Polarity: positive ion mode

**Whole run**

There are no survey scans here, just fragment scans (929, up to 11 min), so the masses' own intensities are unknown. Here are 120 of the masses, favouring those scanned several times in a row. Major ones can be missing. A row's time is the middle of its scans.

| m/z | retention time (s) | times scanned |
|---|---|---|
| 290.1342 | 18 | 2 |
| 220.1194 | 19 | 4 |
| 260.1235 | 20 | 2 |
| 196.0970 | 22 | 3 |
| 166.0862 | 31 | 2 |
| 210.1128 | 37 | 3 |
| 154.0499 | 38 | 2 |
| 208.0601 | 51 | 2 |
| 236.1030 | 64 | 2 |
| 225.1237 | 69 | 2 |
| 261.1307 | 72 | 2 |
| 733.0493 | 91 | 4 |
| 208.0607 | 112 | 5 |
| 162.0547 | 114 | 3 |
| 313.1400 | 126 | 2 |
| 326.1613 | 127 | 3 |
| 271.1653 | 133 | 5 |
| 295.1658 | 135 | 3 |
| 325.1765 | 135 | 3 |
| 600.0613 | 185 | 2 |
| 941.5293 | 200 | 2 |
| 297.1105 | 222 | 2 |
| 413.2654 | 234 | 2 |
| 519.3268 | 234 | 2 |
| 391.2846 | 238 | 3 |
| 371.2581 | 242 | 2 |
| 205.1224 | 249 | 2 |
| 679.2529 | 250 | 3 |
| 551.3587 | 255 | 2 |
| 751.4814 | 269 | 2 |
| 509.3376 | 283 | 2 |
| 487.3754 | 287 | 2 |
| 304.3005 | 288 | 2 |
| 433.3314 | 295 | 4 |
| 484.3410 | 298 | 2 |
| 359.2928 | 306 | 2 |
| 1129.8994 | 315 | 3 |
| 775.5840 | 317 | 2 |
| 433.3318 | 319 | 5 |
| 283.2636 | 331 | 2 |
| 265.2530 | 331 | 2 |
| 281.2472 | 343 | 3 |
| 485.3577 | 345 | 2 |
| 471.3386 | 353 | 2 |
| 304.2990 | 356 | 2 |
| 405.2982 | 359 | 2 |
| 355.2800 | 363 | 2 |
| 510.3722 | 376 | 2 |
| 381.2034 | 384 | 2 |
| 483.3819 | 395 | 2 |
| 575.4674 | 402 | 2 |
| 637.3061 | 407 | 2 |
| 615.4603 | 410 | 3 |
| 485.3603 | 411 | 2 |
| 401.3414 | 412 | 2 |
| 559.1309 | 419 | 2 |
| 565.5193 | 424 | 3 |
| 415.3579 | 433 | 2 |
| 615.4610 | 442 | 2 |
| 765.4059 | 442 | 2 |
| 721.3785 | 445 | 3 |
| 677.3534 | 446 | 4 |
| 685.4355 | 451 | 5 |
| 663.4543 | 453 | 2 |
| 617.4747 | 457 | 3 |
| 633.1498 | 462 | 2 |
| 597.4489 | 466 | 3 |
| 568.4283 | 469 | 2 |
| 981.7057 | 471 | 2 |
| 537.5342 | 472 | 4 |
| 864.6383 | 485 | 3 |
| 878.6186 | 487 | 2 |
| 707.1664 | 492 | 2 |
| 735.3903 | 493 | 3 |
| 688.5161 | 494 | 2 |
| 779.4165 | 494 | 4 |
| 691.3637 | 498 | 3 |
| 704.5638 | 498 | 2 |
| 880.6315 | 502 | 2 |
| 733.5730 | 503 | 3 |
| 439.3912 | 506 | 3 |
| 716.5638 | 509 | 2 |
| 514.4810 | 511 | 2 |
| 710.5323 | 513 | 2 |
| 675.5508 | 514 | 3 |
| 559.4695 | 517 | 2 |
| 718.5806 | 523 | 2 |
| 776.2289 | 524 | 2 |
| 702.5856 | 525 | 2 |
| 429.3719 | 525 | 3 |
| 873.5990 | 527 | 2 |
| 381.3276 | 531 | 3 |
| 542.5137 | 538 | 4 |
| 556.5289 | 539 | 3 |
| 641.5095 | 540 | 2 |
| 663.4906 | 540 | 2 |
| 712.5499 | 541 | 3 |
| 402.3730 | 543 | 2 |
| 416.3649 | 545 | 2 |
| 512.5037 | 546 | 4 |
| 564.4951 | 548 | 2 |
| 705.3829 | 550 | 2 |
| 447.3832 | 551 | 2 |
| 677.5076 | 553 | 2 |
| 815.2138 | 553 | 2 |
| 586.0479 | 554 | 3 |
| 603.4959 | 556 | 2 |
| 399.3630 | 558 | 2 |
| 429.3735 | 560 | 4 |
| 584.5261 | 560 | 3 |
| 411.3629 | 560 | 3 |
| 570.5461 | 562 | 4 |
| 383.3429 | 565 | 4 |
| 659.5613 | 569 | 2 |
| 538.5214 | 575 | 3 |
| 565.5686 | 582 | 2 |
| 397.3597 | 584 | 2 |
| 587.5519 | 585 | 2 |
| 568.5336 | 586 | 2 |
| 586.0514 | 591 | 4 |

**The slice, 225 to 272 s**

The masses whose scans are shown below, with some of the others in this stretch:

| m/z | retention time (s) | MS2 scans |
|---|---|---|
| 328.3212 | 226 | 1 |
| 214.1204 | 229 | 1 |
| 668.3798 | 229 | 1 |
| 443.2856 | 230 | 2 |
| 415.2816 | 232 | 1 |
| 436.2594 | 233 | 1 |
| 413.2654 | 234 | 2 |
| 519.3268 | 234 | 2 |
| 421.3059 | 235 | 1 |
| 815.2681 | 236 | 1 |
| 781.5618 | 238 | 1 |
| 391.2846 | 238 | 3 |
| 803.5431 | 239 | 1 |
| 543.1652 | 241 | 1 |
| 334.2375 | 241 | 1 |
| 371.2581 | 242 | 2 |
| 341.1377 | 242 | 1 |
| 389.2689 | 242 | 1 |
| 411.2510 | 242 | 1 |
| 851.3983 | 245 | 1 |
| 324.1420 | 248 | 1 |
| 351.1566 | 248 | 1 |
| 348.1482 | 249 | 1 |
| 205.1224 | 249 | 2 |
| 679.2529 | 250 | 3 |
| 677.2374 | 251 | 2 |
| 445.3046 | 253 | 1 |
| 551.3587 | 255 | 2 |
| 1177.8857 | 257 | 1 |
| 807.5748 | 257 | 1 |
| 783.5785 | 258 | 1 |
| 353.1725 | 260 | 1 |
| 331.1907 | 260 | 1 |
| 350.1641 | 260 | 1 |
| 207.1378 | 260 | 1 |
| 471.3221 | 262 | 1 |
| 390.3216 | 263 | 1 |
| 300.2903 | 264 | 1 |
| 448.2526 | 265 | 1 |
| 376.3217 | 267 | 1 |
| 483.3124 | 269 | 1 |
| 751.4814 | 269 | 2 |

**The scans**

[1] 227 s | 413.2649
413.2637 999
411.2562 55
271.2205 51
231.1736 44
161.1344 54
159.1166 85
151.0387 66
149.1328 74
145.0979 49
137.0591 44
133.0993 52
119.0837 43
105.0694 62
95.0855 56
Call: Tentative composition C24H38NaO4+. (p = 0.84).
Structure candidates for C24H38O4 [M+Na]+, most likely first:
- 3a,7k-chenodeoxy-cholic-acid, CC(CCC(=O)O)C1CCC2C3C(=O)CC4CC(O)CCC4(C)C3CCC12C 10%
- Apocholic acid, CC(CCC(=O)O)C1CCC2=C3CCC4CC(O)CCC4(C)C3CC(O)C21C 4%
- other 86%
Peaks:
- 95.0855 C7H11+
- 105.0694 C8H9+
- 137.0591 C8H9O2+
- 149.1328 C11H17+
- 151.0387 C8H7O3+
- 159.1166 C12H15+

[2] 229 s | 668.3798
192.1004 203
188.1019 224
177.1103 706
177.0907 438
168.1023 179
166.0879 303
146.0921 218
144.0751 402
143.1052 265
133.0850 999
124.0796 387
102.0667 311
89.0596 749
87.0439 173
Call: Fragments with one fitting formula: 89.0596 C4H9O2+, 87.0439 C4H7O2+.

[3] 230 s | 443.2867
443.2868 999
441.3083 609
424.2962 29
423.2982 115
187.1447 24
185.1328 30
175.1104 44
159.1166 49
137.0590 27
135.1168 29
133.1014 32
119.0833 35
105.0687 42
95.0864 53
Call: Tentative composition C24H40N2NaO4+. A better scan would help confirm this.

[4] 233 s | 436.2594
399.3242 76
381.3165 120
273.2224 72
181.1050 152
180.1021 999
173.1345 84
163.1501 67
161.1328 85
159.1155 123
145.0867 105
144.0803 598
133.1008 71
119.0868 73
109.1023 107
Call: Fragments with one fitting formula: 161.1328 C12H17+, 109.1023 C8H13+.

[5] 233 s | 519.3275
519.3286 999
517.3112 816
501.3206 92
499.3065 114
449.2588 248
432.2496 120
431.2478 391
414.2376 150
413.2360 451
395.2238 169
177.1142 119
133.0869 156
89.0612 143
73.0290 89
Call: Fragments with one fitting formula: 73.0290 C3H5O2+.

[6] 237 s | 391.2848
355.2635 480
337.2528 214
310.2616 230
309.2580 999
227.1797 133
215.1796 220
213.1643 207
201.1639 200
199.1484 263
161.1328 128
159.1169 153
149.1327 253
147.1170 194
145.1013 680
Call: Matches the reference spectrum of 12-Ketolithocholic acid. Formula C24H38O4, ion [M+H]+, structure CC(CCC(=O)O)C1CCC2C3CCC4CC(O)CCC4(C)C3CC(=O)C12C. Compound class: Lipids and lipid-like molecules > Steroids and steroid derivatives.
Peaks:
- 145.1013 C11H13+
- 147.1170 C11H15+
- 149.1327 C11H17+
- 159.1169 C12H15+
- 161.1328 C12H17+
- 199.1484 C15H19+ (loss of C9H20O4)
- 201.1639 C15H21+ (loss of C9H18O4)
- 213.1643 C16H21+ (loss of C8H18O4)
- 215.1796 C16H23+ (loss of C8H16O4)
- 227.1797 C17H23+ (loss of C7H16O4)
- 309.2580 C23H33+
- 337.2528 C24H33O+ (loss of 3 H2O)
- 355.2635 C24H35O2+ (loss of 2 H2O)

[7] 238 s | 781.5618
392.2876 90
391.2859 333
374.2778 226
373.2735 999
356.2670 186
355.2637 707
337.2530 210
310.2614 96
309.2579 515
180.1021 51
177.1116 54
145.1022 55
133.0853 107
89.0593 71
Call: Elutes with scan 6, and the two masses fit one molecule, C24H38O4, as [M+H]+ there and [2M+H]+ here. The ion is then C48H77O8+.
Peaks:
- 145.1022 C11H13+
- 309.2579 C23H33+
- 337.2530 C24H33O+
- 355.2637 C24H35O2+
- 373.2735 C24H37O3+
- 391.2859 C24H39O4+

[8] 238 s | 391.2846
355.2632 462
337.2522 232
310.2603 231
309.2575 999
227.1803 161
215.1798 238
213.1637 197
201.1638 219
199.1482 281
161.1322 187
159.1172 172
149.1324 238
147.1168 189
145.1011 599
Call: [M+H]+, C24H38O4, C1CC(O)CC2CCC3C(CC(=O)C4(C)C(C(C)CCC(=O)O)CCC34)C12C, 12-Ketolithocholic acid [level 2]. Belongs to Lipids and lipid-like molecules > Steroids and steroid derivatives.
Peaks:
- 145.1011 C11H13+
- 147.1168 C11H15+
- 149.1324 C11H17+
- 159.1172 C12H15+
- 161.1322 C12H17+
- 199.1482 C15H19+ (loss of C9H20O4)
- 201.1638 C15H21+ (loss of C9H18O4)
- 213.1637 C16H21+ (loss of C8H18O4)
- 215.1798 C16H23+ (loss of C8H16O4)
- 227.1803 C17H23+ (loss of C7H16O4)
- 309.2575 C23H33+
- 337.2522 C24H33O+ (loss of 3 H2O)
- 355.2632 C24H35O2+ (loss of 2 H2O)

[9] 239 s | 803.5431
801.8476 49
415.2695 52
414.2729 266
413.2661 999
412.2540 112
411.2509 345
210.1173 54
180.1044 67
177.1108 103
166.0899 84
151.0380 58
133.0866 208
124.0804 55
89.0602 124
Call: Appears at about the same time as scan 6, and the two masses fit one molecule, C24H38O4, as [M+H]+ there and [2M+Na]+ here. That would make the ion C48H76NaO8+.

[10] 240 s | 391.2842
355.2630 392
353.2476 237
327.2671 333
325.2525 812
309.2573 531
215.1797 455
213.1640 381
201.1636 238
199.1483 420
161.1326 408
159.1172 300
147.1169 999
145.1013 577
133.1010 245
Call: C24H38O4, [M+H]+: 12-Ketolithocholic acid or an isomer (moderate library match). C12CCC3C(CC(=O)C4(C)C(C(C)CCC(=O)O)CCC34)C1(C)CCC(O)C2. Compound class: Steroids and steroid derivatives.
Peaks:
- 133.1010 C10H13+
- 145.1013 C11H13+
- 147.1169 C11H15+
- 159.1172 C12H15+
- 161.1326 C12H17+
- 199.1483 C15H19+ (loss of C9H20O4)
- 201.1636 C15H21+ (loss of C9H18O4)
- 213.1640 C16H21+ (loss of C8H18O4)
- 215.1797 C16H23+ (loss of C8H16O4)
- 309.2573 C23H33+
- 327.2671 C23H35O+ (loss of CH2O2 + H2O)
- 355.2630 C24H35O2+ (loss of 2 H2O)

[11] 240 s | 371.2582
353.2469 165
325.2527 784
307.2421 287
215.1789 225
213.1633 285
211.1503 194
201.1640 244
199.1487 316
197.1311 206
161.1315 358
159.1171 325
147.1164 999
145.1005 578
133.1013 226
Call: Composition C24H35O3+; not identified further. (p = 1.00). Class: Steroids and steroid derivatives.
Peaks:
- 133.1013 C10H13+
- 145.1005 C11H13+
- 147.1164 C11H15+
- 159.1171 C12H15+
- 161.1315 C12H17+
- 197.1311 C15H17+ (loss of C9H18O3)
- 199.1487 C15H19+ (loss of C9H16O3)
- 201.1640 C15H21+ (loss of C9H14O3)
- 213.1633 C16H21+ (loss of C8H14O3)
- 215.1789 C16H23+ (loss of C8H12O3)
- 307.2421 C23H31+ (loss of CH2O2 + H2O)
- 325.2527 C23H33O+ (loss of CH2O2)
- 353.2469 C24H33O2+ (loss of H2O)

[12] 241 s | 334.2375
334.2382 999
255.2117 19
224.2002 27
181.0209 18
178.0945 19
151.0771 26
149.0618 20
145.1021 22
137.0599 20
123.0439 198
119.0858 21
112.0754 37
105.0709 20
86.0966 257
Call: Ion C20H32NO3+, likely [M+H]+ of C20H31NO3; structure open. (p = 0.94). Class: Piperidines.
Structure candidates for C20H31NO3 [M+H]+, most likely first:
- O=C(CCCCCCCCc1ccc(O)c(O)c1)N1CCCCC1 (in silico) 21%
- other 79%
Peaks:
- 86.0966 C5H12N+
- 105.0709 C8H9+
- 112.0754 C6H10NO+
- 119.0858 C9H11+
- 123.0439 C7H7O2+
- 137.0599 C8H9O2+ (loss of C12H23NO)
- 145.1021 C11H13+ (loss of C9H19NO3)
- 224.2002 C14H26NO+ (loss of C6H6O2)
- 255.2117 C19H27+ (loss of CH5NO3)
- 334.2382 C20H32NO3+ (precursor)

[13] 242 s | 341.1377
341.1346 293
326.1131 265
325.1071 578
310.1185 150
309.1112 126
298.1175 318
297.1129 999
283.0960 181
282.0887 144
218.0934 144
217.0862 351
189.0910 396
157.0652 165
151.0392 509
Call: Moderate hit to alpha-guaiaconic acid, COc1cc(-c2oc(-c3ccc(O)c(OC)c3)c(C)c2C)ccc1O; C20H20O5 as [M+H]+. The formula is firmer than the structure. (Benzenoids > Phenols).
Peaks:
- 151.0392 C8H7O3+ (loss of C12H14O2)
- 189.0910 C12H13O2+ (loss of C8H8O3)
- 297.1129 C18H17O4+ (loss of C2H4O)
- 309.1112 C19H17O4+ (loss of CH4O)
- 325.1071 C19H17O5+ (loss of CH4)
- 341.1346 C20H21O5+ (precursor)

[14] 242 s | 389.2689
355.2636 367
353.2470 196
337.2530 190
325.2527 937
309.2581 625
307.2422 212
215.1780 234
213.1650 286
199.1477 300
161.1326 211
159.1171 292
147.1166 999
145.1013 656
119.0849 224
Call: Composition C24H37O4+; not identified further. (p = 1.00). Class: Steroids and steroid derivatives.
Peaks:
- 119.0849 C9H11+
- 145.1013 C11H13+
- 147.1166 C11H15+
- 159.1171 C12H15+
- 161.1326 C12H17+
- 199.1477 C15H19+ (loss of C9H18O4)
- 213.1650 C16H21+ (loss of C8H16O4)
- 215.1780 C16H23+ (loss of C8H14O4)
- 307.2422 C23H31+
- 309.2581 C23H33+ (loss of CH4O4)
- 325.2527 C23H33O+ (loss of CH2O2 + H2O)
- 353.2470 C24H33O2+ (loss of 2 H2O)

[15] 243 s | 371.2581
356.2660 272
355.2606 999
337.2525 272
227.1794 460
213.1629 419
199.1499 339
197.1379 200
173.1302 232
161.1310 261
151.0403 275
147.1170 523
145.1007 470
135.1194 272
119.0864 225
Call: Composition C24H35O3+; not identified further.

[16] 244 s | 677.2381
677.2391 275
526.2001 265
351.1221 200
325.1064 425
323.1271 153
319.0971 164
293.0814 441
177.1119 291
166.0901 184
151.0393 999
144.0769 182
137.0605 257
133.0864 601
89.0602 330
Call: Fragments with one fitting formula: 89.0602 C4H9O2+.

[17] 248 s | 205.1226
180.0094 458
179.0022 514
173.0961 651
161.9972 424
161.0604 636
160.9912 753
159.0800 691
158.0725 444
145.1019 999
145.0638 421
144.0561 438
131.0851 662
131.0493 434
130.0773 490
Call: Tentative composition C13H17O2+. (p = 0.89).
Peaks:
- 131.0493 C9H7O+ (loss of C4H10O)
- 131.0851 C10H11+ (loss of C3H6O2)
- 145.0638 C10H9O+ (loss of C3H8O)
- 145.1019 C11H13+ (loss of C2H4O2)
- 159.0800 C11H11O+ (loss of C2H6O)
- 161.0604 C10H9O2+ (loss of C3H8)
- 173.0961 C12H13O+ (loss of CH4O)

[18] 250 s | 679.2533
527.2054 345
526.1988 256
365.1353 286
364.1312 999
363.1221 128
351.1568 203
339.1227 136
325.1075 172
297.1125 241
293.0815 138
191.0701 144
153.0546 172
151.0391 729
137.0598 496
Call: Ranked ion formulas (unconfirmed): C40H39O10+ 0.47.

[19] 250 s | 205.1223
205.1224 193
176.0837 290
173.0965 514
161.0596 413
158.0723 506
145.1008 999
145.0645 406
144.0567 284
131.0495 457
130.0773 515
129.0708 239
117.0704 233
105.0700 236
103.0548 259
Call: Composition C13H17O2+; not identified further. (p = 0.98).
Peaks:
- 103.0548 C8H7+ (loss of C5H10O2)
- 105.0700 C8H9+ (loss of C5H8O2)
- 117.0704 C9H9+ (loss of C4H8O2)
- 129.0708 C10H9+ (loss of C3H8O2)
- 131.0495 C9H7O+ (loss of C4H10O)
- 145.0645 C10H9O+ (loss of C3H8O)
- 145.1008 C11H13+ (loss of C2H4O2)
- 161.0596 C10H9O2+ (loss of C3H8)
- 173.0965 C12H13O+ (loss of CH4O)
- 205.1224 C13H17O2+ (precursor)

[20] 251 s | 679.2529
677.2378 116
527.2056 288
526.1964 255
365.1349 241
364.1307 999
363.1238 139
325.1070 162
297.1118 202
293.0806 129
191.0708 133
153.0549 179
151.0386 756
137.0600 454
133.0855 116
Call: Ranked ion formulas (unconfirmed): C40H39O10+ 0.13.

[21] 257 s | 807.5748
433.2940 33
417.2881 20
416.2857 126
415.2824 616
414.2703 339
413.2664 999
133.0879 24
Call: Composition C48H80NaO8+; not identified further. (p = 1.00) Class: Steroids and steroid derivatives.

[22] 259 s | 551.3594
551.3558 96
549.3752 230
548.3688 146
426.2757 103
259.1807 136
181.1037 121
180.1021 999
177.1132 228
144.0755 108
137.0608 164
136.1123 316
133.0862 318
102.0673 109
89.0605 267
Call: Fragments with one fitting formula: 144.0755 C5H10N3O2+, 136.1123 C9H14N+, 89.0605 C4H9O2+.

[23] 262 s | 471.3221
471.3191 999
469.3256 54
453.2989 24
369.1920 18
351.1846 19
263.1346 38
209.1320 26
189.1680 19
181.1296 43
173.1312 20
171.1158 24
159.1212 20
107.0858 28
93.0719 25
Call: Fragments with one fitting formula: 107.0858 C8H11+.

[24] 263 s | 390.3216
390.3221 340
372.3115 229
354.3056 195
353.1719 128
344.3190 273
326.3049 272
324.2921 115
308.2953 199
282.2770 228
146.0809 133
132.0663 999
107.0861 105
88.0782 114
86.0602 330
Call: Ion C21H44NO5+, likely [M+H]+ of C21H43NO5; structure open. (p = 0.94).
Structure candidates for C21H43NO5 [M+H]+, most likely first:
- CCCCCCCCCCCCCCC(O)C(O)C(CO)NC(C)C(=O)O (in silico) 18%
- other 82%
Peaks:
- 86.0602 C4H8NO+
- 107.0861 C8H11+
- 132.0663 C5H10NO3+
- 146.0809 C6H12NO3+
- 282.2770 C18H36NO+ (loss of C3H8O4)
- 308.2953 C20H38NO+
- 324.2921 C20H38NO2+
- 326.3049 C20H40NO2+ (loss of CH2O2 + H2O)
- 344.3190 C20H42NO3+ (loss of CH2O2)
- 372.3115 C21H42NO4+ (loss of H2O)
- 390.3221 C21H44NO5+ (precursor)

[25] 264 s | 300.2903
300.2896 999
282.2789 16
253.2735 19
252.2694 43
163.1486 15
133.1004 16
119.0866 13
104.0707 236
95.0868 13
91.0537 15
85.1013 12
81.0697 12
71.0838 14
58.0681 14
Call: Ion C18H38NO2+, likely [M+H]+ of C18H37NO2; structure open. (p = 0.82).
Peaks:
- 81.0697 C6H9+
- 85.1013 C6H13+
- 91.0537 C7H7+
- 95.0868 C7H11+
- 104.0707 C4H10NO2+ (loss of C14H28)
- 119.0866 C9H11+
- 133.1004 C10H13+
- 163.1486 C12H19+
- 252.2694 C17H34N+ (loss of CH4O2)
- 282.2789 C18H36NO+ (loss of H2O)
- 300.2896 C18H38NO2+ (precursor)

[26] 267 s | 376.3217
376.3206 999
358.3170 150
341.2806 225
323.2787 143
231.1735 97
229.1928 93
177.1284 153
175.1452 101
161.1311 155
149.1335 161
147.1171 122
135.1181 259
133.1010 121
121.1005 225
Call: [M+H]+ of C24H41NO2; a weak lead is CC(CCC(N)=O)C1CCC2C3CCC4CC(O)CCC4(C)C3CCC12C or something close to it. (p = 0.52). Class: Steroids and steroid derivatives.
Structure candidates for C24H41NO2 [M+H]+, most likely first:
- CC(CCC(N)=O)C1CCC2C3CCC4CC(O)CCC4(C)C3CCC12C 36%
- CC(CCC(N)=O)C1CCC2C3C(O)CC4CCCCC4(C)C3CCC12C 13%
- other 51%
Peaks:
- 121.1005 C9H13+
- 133.1010 C10H13+
- 135.1181 C10H15+
- 147.1171 C11H15+
- 149.1335 C11H17+
- 161.1311 C12H17+
- 177.1284 C12H17O+ (loss of C12H25NO)
- 231.1735 C16H23O+ (loss of C8H19NO)
- 376.3206 C24H42NO2+ (precursor)

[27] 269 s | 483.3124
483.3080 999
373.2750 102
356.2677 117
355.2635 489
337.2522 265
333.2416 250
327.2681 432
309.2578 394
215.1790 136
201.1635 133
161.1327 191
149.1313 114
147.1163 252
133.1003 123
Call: Composition C30H43O5+; not identified further. (p = 0.98). Class: Steroids and steroid derivatives.
Peaks:
- 133.1003 C10H13+
- 147.1163 C11H15+
- 149.1313 C11H17+
- 161.1327 C12H17+
- 201.1635 C15H21+
- 215.1790 C16H23+
- 309.2578 C23H33+ (loss of C7H10O5)
- 327.2681 C23H35O+ (loss of C7H8O4)
- 333.2416 C21H33O3+ (loss of C9H10O2)
- 337.2522 C24H33O+ (loss of C6H10O4)
- 355.2635 C24H35O2+ (loss of C6H8O3)
- 373.2750 C24H37O3+ (loss of C6H6O2)
- 483.3080 C30H43O5+ (precursor)

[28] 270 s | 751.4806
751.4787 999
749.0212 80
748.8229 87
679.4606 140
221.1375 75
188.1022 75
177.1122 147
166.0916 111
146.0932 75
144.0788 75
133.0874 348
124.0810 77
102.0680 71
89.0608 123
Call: Fragments with one fitting formula: 89.0608 C4H9O2+.

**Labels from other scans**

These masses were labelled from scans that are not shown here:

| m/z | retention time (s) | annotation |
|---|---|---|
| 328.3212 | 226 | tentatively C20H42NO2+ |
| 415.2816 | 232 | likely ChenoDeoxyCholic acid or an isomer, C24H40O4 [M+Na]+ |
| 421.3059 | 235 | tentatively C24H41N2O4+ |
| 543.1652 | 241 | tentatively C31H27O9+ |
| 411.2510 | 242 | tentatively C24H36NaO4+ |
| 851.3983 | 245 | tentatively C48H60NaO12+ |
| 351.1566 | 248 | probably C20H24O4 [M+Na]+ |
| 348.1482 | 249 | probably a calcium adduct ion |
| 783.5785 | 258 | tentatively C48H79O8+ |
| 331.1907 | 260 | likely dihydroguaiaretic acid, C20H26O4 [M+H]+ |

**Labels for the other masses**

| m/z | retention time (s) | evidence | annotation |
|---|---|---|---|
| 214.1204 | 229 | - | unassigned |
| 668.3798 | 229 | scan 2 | unassigned |
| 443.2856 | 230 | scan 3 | tentatively C24H40N2NaO4+ |
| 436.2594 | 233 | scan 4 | unassigned |
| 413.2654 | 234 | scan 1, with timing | probably [M+Na]+ of the molecule that gives 391.2846 (putatively 12-Ketolithocholic acid) |
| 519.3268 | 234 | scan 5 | unassigned |
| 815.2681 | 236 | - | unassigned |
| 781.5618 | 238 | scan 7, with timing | probably [2M+H]+ of the molecule that gives 391.2846 (putatively 12-Ketolithocholic acid) |
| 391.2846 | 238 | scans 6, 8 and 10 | putatively 12-Ketolithocholic acid, C24H38O4 [M+H]+ |
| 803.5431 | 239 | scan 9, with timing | probably [2M+Na]+ of the molecule that gives 391.2846 (putatively 12-Ketolithocholic acid) |
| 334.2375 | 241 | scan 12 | probably C20H31NO3 [M+H]+ |
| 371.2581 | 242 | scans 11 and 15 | C24H35O3+ |
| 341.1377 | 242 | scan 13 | tentatively alpha-guaiaconic acid or an isomer, C20H20O5 [M+H]+ |
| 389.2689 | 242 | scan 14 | C24H37O4+ |
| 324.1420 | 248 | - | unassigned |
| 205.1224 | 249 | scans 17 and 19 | tentatively C13H17O2+ |
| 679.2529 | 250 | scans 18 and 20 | unassigned |
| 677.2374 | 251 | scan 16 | unassigned |
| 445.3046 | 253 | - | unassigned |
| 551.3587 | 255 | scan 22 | unassigned |
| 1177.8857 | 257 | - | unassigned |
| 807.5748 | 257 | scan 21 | C48H80NaO8+ |
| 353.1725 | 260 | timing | probably [M+Na]+ of the molecule that gives 331.1907 (likely dihydroguaiaretic acid) |
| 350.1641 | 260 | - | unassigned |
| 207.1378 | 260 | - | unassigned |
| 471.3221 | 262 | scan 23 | unassigned |
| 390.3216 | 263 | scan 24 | probably C21H43NO5 [M+H]+ |
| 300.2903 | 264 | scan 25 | probably C18H37NO2 [M+H]+ |
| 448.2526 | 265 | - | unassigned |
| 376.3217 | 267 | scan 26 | tentatively CC(CCC(N)=O)C1CCC2C3CCC4CC(O)CCC4(C)C3CCC12C or an isomer, C24H41NO2 [M+H]+ |
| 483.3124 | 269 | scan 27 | C30H43O5+ |
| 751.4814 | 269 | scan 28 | unassigned |

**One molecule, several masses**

- At 238 s, 4 masses probably come from one molecule, putatively 12-Ketolithocholic acid (C24H38O4): 391.2846 [M+H]+, 413.2654 [M+Na]+, 781.5618 [2M+H]+ and 803.5431 [2M+Na]+.
- At 260 s, 2 masses probably come from one molecule, likely dihydroguaiaretic acid (C20H26O4): 331.1907 [M+H]+ and 353.1725 [M+Na]+.